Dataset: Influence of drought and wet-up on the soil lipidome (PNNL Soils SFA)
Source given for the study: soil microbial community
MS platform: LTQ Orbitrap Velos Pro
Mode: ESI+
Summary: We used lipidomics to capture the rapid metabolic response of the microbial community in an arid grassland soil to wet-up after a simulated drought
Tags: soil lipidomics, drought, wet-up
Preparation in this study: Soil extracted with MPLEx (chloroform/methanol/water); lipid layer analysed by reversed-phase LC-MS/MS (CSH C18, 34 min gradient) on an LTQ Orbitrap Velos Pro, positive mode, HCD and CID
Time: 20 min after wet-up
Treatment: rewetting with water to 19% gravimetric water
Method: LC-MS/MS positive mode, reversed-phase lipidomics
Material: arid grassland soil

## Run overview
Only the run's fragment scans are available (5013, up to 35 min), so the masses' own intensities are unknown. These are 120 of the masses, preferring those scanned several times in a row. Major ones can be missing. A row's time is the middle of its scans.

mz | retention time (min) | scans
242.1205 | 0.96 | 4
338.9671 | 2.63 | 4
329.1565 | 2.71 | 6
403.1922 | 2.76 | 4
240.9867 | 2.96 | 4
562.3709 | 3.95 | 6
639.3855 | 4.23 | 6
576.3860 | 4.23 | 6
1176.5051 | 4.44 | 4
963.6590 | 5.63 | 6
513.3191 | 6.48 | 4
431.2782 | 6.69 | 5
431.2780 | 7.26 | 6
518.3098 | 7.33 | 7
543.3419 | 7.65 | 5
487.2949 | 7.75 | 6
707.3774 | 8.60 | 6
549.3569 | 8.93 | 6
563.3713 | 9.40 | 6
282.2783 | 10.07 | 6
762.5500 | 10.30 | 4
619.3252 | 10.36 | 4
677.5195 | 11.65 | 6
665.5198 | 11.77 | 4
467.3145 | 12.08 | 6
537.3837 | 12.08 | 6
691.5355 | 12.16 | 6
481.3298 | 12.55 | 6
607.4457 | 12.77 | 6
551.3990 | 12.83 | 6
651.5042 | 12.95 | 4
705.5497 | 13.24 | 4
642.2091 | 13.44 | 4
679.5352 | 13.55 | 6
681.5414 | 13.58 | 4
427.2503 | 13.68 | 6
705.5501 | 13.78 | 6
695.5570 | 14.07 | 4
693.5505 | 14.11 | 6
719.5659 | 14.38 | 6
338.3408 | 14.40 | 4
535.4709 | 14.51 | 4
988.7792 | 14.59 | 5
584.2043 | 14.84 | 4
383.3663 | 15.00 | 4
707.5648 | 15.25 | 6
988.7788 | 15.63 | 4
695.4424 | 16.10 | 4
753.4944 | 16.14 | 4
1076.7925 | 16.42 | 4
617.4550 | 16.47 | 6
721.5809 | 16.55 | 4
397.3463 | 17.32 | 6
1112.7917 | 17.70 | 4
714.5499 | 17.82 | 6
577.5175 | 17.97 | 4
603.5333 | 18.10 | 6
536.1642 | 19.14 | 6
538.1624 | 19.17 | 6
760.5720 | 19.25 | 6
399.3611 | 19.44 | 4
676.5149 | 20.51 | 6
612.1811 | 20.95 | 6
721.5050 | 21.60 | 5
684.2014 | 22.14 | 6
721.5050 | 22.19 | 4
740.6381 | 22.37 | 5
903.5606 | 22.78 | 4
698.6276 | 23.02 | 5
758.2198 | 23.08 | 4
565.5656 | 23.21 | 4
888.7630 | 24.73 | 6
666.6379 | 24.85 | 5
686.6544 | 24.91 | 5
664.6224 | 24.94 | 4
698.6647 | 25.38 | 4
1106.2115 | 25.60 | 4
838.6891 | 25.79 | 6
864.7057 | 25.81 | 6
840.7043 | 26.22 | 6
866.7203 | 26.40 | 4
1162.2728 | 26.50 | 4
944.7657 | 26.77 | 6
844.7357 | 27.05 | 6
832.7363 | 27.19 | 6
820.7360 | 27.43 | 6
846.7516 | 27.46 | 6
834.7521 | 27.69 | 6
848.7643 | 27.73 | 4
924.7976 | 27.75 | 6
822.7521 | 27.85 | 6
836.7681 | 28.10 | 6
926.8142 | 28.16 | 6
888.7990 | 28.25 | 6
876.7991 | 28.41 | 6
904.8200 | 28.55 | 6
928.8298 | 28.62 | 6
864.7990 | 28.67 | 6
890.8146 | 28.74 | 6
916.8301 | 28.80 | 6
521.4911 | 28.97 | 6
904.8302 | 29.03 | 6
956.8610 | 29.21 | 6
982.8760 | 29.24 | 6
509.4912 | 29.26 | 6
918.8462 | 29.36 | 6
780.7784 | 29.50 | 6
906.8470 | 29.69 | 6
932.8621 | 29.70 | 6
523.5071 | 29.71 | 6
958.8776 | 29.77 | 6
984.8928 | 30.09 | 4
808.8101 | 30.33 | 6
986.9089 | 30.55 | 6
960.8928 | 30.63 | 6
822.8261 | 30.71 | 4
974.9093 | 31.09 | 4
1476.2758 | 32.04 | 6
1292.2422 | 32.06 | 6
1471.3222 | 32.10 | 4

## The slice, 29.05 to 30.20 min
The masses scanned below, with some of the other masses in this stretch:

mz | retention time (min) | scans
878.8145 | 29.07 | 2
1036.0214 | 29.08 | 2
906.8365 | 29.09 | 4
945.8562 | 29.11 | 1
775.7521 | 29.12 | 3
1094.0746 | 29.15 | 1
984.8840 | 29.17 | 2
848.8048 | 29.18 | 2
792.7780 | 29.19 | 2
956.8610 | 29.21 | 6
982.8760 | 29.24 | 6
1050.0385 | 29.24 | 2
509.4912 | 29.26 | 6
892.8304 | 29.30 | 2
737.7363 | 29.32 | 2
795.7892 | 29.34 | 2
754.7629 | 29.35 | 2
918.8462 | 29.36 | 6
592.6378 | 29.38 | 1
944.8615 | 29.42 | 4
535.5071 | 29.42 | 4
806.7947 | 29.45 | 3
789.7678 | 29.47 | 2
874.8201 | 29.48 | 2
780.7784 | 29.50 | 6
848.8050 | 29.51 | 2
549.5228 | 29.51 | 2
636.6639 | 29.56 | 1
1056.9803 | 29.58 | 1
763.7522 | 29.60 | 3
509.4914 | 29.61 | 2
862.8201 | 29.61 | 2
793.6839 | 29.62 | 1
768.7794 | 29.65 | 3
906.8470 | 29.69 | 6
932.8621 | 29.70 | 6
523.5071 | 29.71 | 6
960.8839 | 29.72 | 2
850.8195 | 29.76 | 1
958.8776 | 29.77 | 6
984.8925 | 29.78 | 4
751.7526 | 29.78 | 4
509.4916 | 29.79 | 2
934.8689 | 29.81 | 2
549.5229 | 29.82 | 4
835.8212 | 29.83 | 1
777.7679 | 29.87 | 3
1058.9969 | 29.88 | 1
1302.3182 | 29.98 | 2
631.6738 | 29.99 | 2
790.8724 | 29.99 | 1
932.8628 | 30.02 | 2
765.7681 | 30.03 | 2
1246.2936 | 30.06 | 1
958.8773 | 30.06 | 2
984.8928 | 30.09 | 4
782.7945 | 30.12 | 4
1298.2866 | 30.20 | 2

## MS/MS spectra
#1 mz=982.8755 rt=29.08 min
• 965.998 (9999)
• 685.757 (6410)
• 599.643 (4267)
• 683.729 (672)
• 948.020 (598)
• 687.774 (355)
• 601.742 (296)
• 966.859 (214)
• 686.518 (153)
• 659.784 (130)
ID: Ion formula probably C63H116NO6+.

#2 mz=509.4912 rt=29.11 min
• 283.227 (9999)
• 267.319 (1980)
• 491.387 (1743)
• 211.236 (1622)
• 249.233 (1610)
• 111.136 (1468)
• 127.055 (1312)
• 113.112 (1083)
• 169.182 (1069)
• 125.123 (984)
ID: Ion formula probably C33H65O3+. Possibly formed in the source.

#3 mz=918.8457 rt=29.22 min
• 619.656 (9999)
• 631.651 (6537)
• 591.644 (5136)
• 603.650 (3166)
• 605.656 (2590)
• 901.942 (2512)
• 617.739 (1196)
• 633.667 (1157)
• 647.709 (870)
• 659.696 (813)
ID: The ion is C58H112NO6+. A better scan would help confirm this.

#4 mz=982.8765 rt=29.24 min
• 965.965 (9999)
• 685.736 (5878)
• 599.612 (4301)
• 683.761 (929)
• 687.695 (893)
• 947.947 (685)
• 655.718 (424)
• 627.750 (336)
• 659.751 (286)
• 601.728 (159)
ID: Ion formula probably C63H116NO6+.

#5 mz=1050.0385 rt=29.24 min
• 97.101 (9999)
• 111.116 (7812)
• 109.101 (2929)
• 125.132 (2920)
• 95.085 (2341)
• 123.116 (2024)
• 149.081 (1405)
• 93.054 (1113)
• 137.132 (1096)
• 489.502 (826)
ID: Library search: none. No formula scored well. Fragments with one fitting formula: 137.132 C10H17+, 125.132 C9H17+, 123.116 C9H15+, 111.116 C8H15+, 109.101 C8H13+, 97.101 C7H13+, 95.085 C7H11+, 93.054 C3H9O3+.

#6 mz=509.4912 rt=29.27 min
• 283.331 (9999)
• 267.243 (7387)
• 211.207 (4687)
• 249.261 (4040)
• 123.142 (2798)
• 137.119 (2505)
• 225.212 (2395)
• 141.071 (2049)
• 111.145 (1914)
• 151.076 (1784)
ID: Ion formula probably C33H65O3+. A better scan would help confirm this. Some main peaks are unassigned, so the spectrum may be mixed.

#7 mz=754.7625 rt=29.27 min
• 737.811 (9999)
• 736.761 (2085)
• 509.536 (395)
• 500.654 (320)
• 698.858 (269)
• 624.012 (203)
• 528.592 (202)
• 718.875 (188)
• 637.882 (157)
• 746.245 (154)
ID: Ion formula probably C48H100NO4+. A better scan would help confirm this.

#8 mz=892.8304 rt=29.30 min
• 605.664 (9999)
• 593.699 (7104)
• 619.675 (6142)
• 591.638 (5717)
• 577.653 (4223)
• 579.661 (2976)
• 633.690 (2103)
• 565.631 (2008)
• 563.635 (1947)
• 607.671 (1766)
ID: Ion formula probably C56H110NO6+.

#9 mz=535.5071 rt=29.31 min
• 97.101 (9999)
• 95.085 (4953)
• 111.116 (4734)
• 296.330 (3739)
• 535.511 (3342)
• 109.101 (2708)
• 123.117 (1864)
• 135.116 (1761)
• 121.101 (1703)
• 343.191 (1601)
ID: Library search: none. Candidate ion formulas, none certain: C35H67O3+, score 0.74. Under C35H67O3+: fragments: 135.116 C10H15+, 123.117 C9H15+, 121.101 C9H13+, 111.116 C8H15+, 109.101 C8H13+, 97.101 C7H13+, 95.085 C7H11+.

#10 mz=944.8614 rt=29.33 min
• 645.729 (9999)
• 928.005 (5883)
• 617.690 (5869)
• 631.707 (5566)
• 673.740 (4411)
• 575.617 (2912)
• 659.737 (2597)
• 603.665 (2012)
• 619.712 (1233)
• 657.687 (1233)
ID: Ion formula probably C60H114NO6+.

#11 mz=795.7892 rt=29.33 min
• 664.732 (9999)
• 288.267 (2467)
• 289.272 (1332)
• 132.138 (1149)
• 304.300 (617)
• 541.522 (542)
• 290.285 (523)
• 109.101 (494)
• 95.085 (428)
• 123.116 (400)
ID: Ion formula probably C50H103N2O4+. This ion alone may not settle the call.
Fragment ions: 664.732 C45H94NO+; 304.300 C21H38N+; 290.285 C20H36N+; 288.267 C20H34N+; 132.138 C7H18NO+; 123.116 C9H15+; 109.101 C8H13+; 95.085 C7H11+

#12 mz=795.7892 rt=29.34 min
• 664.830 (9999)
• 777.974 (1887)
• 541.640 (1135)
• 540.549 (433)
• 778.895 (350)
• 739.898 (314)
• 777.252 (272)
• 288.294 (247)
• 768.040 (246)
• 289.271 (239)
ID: Ion formula probably C50H103N2O4+. This ion alone may not settle the call.

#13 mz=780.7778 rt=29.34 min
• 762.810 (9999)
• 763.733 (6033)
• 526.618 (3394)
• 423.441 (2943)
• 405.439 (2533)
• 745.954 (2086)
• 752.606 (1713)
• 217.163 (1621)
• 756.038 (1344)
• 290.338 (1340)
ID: Ion formula probably C50H102NO4+. A better scan would help confirm this.

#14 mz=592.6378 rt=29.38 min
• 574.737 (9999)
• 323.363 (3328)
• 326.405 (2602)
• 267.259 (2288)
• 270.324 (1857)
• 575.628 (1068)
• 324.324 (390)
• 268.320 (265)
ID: Ion formula probably C40H82NO+. A better scan would help confirm this.

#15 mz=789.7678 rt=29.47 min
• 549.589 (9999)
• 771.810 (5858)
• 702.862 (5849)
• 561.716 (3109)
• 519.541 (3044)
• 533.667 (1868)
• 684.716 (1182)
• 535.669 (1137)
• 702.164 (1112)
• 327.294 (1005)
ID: Ion formula probably C52H101O4+. This ion alone may not settle the call.

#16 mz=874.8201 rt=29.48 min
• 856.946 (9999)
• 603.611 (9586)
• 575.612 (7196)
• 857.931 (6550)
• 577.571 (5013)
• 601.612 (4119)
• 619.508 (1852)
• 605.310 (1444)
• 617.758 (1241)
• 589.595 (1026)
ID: Ion formula probably C56H108NO5+.

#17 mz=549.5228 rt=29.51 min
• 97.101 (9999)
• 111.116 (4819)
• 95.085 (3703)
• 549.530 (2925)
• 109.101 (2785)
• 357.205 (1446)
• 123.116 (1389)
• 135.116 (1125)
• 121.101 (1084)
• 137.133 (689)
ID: Ion formula probably C36H69O3+.
Fragment ions: 137.133 C10H17+; 135.116 C10H15+; 123.116 C9H15+; 121.101 C9H13+; 111.116 C8H15+; 109.101 C8H13+; 97.101 C7H13+; 95.085 C7H11+

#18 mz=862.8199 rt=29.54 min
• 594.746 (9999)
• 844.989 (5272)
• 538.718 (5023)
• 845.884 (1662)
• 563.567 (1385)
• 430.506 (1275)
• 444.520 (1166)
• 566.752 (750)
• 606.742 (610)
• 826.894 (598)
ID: Ion formula probably C55H108NO5+. A better scan would help confirm this.

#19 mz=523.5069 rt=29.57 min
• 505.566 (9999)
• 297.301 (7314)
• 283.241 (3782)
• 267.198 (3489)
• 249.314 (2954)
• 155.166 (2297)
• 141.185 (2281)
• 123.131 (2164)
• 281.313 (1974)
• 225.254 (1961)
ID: Ion formula probably C34H67O3+. A better scan would help confirm this.

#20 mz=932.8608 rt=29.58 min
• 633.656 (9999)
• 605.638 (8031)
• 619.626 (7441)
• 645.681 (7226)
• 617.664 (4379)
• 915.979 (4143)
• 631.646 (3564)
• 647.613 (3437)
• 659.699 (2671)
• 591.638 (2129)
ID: Ion formula probably C59H114NO6+.

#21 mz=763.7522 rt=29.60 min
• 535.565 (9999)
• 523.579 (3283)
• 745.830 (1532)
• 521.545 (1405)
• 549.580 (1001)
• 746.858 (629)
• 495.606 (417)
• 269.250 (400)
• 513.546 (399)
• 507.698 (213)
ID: Ion formula probably C50H99O4+. A better scan would help confirm this.

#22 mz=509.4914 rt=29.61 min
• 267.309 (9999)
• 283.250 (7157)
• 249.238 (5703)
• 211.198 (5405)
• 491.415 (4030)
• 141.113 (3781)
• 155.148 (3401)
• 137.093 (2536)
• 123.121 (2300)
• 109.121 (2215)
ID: Ion formula probably C33H65O3+. A better scan would help confirm this. Some main peaks are unassigned, so the spectrum may be mixed.

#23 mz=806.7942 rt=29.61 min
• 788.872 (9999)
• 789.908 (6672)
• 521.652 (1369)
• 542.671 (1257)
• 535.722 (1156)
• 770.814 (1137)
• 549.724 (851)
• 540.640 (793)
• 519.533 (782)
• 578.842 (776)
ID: Ion formula probably C52H104NO4+. A better scan would help confirm this.

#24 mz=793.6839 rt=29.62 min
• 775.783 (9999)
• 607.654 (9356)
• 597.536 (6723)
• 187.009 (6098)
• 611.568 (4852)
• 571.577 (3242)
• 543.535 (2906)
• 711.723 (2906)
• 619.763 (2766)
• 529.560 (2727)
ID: The ion is C56H89O2+. A better scan would help confirm this. Some main peaks are unassigned, so the spectrum may be mixed.

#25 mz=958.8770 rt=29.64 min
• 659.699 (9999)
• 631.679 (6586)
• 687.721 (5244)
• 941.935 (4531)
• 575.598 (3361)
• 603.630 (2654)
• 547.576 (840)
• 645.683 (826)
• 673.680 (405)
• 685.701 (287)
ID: Ion formula probably C61H116NO6+.

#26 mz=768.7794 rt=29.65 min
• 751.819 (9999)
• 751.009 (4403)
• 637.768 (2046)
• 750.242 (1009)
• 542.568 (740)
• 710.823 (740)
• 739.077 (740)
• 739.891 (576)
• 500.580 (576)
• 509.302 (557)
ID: Ion formula probably C49H102NO4+. This ion alone may not settle the call.

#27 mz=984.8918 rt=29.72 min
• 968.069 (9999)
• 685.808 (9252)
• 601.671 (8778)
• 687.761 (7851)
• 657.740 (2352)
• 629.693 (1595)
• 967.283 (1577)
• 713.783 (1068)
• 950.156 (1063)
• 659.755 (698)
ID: Ion formula probably C63H118NO6+.

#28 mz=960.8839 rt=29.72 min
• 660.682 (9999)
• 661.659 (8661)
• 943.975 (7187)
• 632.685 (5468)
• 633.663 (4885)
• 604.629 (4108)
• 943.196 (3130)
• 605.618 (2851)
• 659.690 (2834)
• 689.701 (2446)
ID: The ion is C61H116NO6+. What was isolated is the M+2 isotope of that ion.

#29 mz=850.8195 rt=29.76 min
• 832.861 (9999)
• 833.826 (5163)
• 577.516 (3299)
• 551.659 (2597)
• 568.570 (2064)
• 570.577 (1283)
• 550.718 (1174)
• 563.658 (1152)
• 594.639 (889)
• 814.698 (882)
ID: Ion formula probably C54H108NO5+.

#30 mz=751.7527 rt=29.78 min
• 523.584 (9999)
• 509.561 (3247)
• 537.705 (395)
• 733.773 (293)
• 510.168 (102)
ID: Ion formula probably C49H99O4+. A better scan would help confirm this.

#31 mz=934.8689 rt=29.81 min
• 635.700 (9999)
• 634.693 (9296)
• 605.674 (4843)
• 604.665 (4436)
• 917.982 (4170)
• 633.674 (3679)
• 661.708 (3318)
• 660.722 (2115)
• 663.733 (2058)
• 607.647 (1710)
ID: Ion formula probably C59H114NO6+. What was isolated is the M+2 isotope of that ion.

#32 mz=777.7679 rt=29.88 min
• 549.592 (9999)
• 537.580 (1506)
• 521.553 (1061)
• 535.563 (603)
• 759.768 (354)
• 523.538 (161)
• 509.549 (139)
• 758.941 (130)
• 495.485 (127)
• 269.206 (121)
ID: Ion formula probably C51H101O4+. A better scan would help confirm this.

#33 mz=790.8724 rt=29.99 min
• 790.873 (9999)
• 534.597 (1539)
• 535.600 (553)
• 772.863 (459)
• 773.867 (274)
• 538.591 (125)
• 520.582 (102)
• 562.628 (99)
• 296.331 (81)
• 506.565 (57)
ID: Tentatively N,N-dioctadecyloctadecan-1-amine oxide, CCCCCCCCCCCCCCCCCC[N+]([O-])(CCCCCCCCCCCCCCCCCC)CCCCCCCCCCCCCCCCCC or a related isomer (C54H111NO, [M+H]+).
Fragment ions: 790.873 C54H112NO+ (precursor); 772.863 C54H110N+ (H2O lost); 562.628 C39H80N+; 538.591 C36H76NO+; 534.597 C37H76N+; 520.582 C36H74N+; 296.331 C20H42N+

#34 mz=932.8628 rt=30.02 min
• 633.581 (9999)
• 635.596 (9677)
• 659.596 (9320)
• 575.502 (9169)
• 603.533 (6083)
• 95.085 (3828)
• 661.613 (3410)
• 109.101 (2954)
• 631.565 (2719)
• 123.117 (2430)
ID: [M+NH4]+ of TG 56:2, C59H110O6 (rule-based lipid annotation). Sum composition; the individual chains are not resolved.
Fragment ions: 661.613 C43H81O4+; 659.596 C43H79O4+; 635.596 C41H79O4+; 633.581 C41H77O4+; 631.565 C41H75O4+; 603.533 C39H71O4+; 575.502 C37H67O4+; 123.117 C9H15+; 109.101 C8H13+; 95.085 C7H11+

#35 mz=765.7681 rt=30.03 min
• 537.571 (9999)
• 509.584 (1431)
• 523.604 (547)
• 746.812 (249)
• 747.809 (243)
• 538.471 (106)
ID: Ion formula probably C50H101O4+. A better scan would help confirm this. Some main peaks are unassigned, so the spectrum may be mixed.

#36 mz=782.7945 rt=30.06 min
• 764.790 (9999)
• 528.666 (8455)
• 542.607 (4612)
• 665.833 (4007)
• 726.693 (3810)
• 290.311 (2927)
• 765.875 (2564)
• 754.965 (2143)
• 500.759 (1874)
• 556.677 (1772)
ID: Ion formula probably C50H104NO4+. This ion alone may not settle the call.

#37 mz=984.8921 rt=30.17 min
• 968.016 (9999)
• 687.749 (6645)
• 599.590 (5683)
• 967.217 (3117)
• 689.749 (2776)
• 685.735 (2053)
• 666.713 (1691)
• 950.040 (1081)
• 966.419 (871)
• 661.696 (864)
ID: Ion formula probably C63H118NO6+.

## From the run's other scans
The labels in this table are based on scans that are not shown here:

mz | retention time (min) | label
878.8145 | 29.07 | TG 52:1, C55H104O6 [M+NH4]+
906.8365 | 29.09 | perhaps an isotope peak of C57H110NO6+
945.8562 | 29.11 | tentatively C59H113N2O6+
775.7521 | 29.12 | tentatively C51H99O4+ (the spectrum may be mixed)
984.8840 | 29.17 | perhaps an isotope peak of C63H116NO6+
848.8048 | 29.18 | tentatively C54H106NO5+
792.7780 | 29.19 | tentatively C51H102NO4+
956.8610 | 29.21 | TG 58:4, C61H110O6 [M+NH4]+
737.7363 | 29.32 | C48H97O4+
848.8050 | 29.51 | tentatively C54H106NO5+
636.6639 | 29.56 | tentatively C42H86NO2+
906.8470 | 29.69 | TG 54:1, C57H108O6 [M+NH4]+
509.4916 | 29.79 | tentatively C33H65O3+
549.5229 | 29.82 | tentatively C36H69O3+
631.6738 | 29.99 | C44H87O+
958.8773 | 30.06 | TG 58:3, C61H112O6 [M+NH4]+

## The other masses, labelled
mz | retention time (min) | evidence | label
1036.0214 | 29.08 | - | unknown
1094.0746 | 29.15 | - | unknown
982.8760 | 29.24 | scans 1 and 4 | tentatively C63H116NO6+
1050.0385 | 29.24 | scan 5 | unknown
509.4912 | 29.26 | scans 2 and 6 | tentatively C33H65O3+
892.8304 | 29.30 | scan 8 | tentatively C56H110NO6+
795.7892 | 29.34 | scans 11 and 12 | tentatively C50H103N2O4+
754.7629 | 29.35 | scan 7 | tentatively C48H100NO4+
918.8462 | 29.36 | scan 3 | probably C58H112NO6+
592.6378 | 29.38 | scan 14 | tentatively C40H82NO+
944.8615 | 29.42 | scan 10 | tentatively C60H114NO6+
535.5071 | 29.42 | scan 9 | unknown
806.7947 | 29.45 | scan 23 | tentatively C52H104NO4+
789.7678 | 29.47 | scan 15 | tentatively C52H101O4+
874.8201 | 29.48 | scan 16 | tentatively C56H108NO5+
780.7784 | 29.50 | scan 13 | tentatively C50H102NO4+
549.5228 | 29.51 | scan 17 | tentatively C36H69O3+
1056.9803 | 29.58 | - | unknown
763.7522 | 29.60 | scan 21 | tentatively C50H99O4+
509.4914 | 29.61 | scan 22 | tentatively C33H65O3+ (the spectrum may be mixed)
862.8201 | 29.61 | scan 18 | tentatively C55H108NO5+
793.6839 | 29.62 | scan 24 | probably C56H89O2+ (the spectrum may be mixed)
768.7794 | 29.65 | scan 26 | tentatively C49H102NO4+
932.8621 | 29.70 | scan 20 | tentatively C59H114NO6+
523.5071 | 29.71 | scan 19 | tentatively C34H67O3+
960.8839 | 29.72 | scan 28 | perhaps an isotope peak of C61H116NO6+
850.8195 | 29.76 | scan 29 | tentatively C54H108NO5+
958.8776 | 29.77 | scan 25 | tentatively C61H116NO6+
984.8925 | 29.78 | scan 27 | tentatively C63H118NO6+
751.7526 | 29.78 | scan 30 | tentatively C49H99O4+
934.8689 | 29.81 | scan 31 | perhaps an isotope peak of C59H114NO6+
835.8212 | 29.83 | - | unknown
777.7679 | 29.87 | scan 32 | tentatively C51H101O4+
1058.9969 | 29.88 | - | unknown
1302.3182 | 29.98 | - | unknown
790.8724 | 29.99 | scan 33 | tentatively N,N-dioctadecyloctadecan-1-amine oxide or an isomer, C54H111NO [M+H]+, usually a lab contaminant
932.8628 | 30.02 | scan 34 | TG 56:2, C59H110O6 [M+NH4]+
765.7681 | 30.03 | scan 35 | tentatively C50H101O4+ (the spectrum may be mixed)
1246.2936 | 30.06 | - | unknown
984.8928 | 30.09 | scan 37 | tentatively C63H118NO6+
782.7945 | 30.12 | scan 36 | tentatively C50H104NO4+
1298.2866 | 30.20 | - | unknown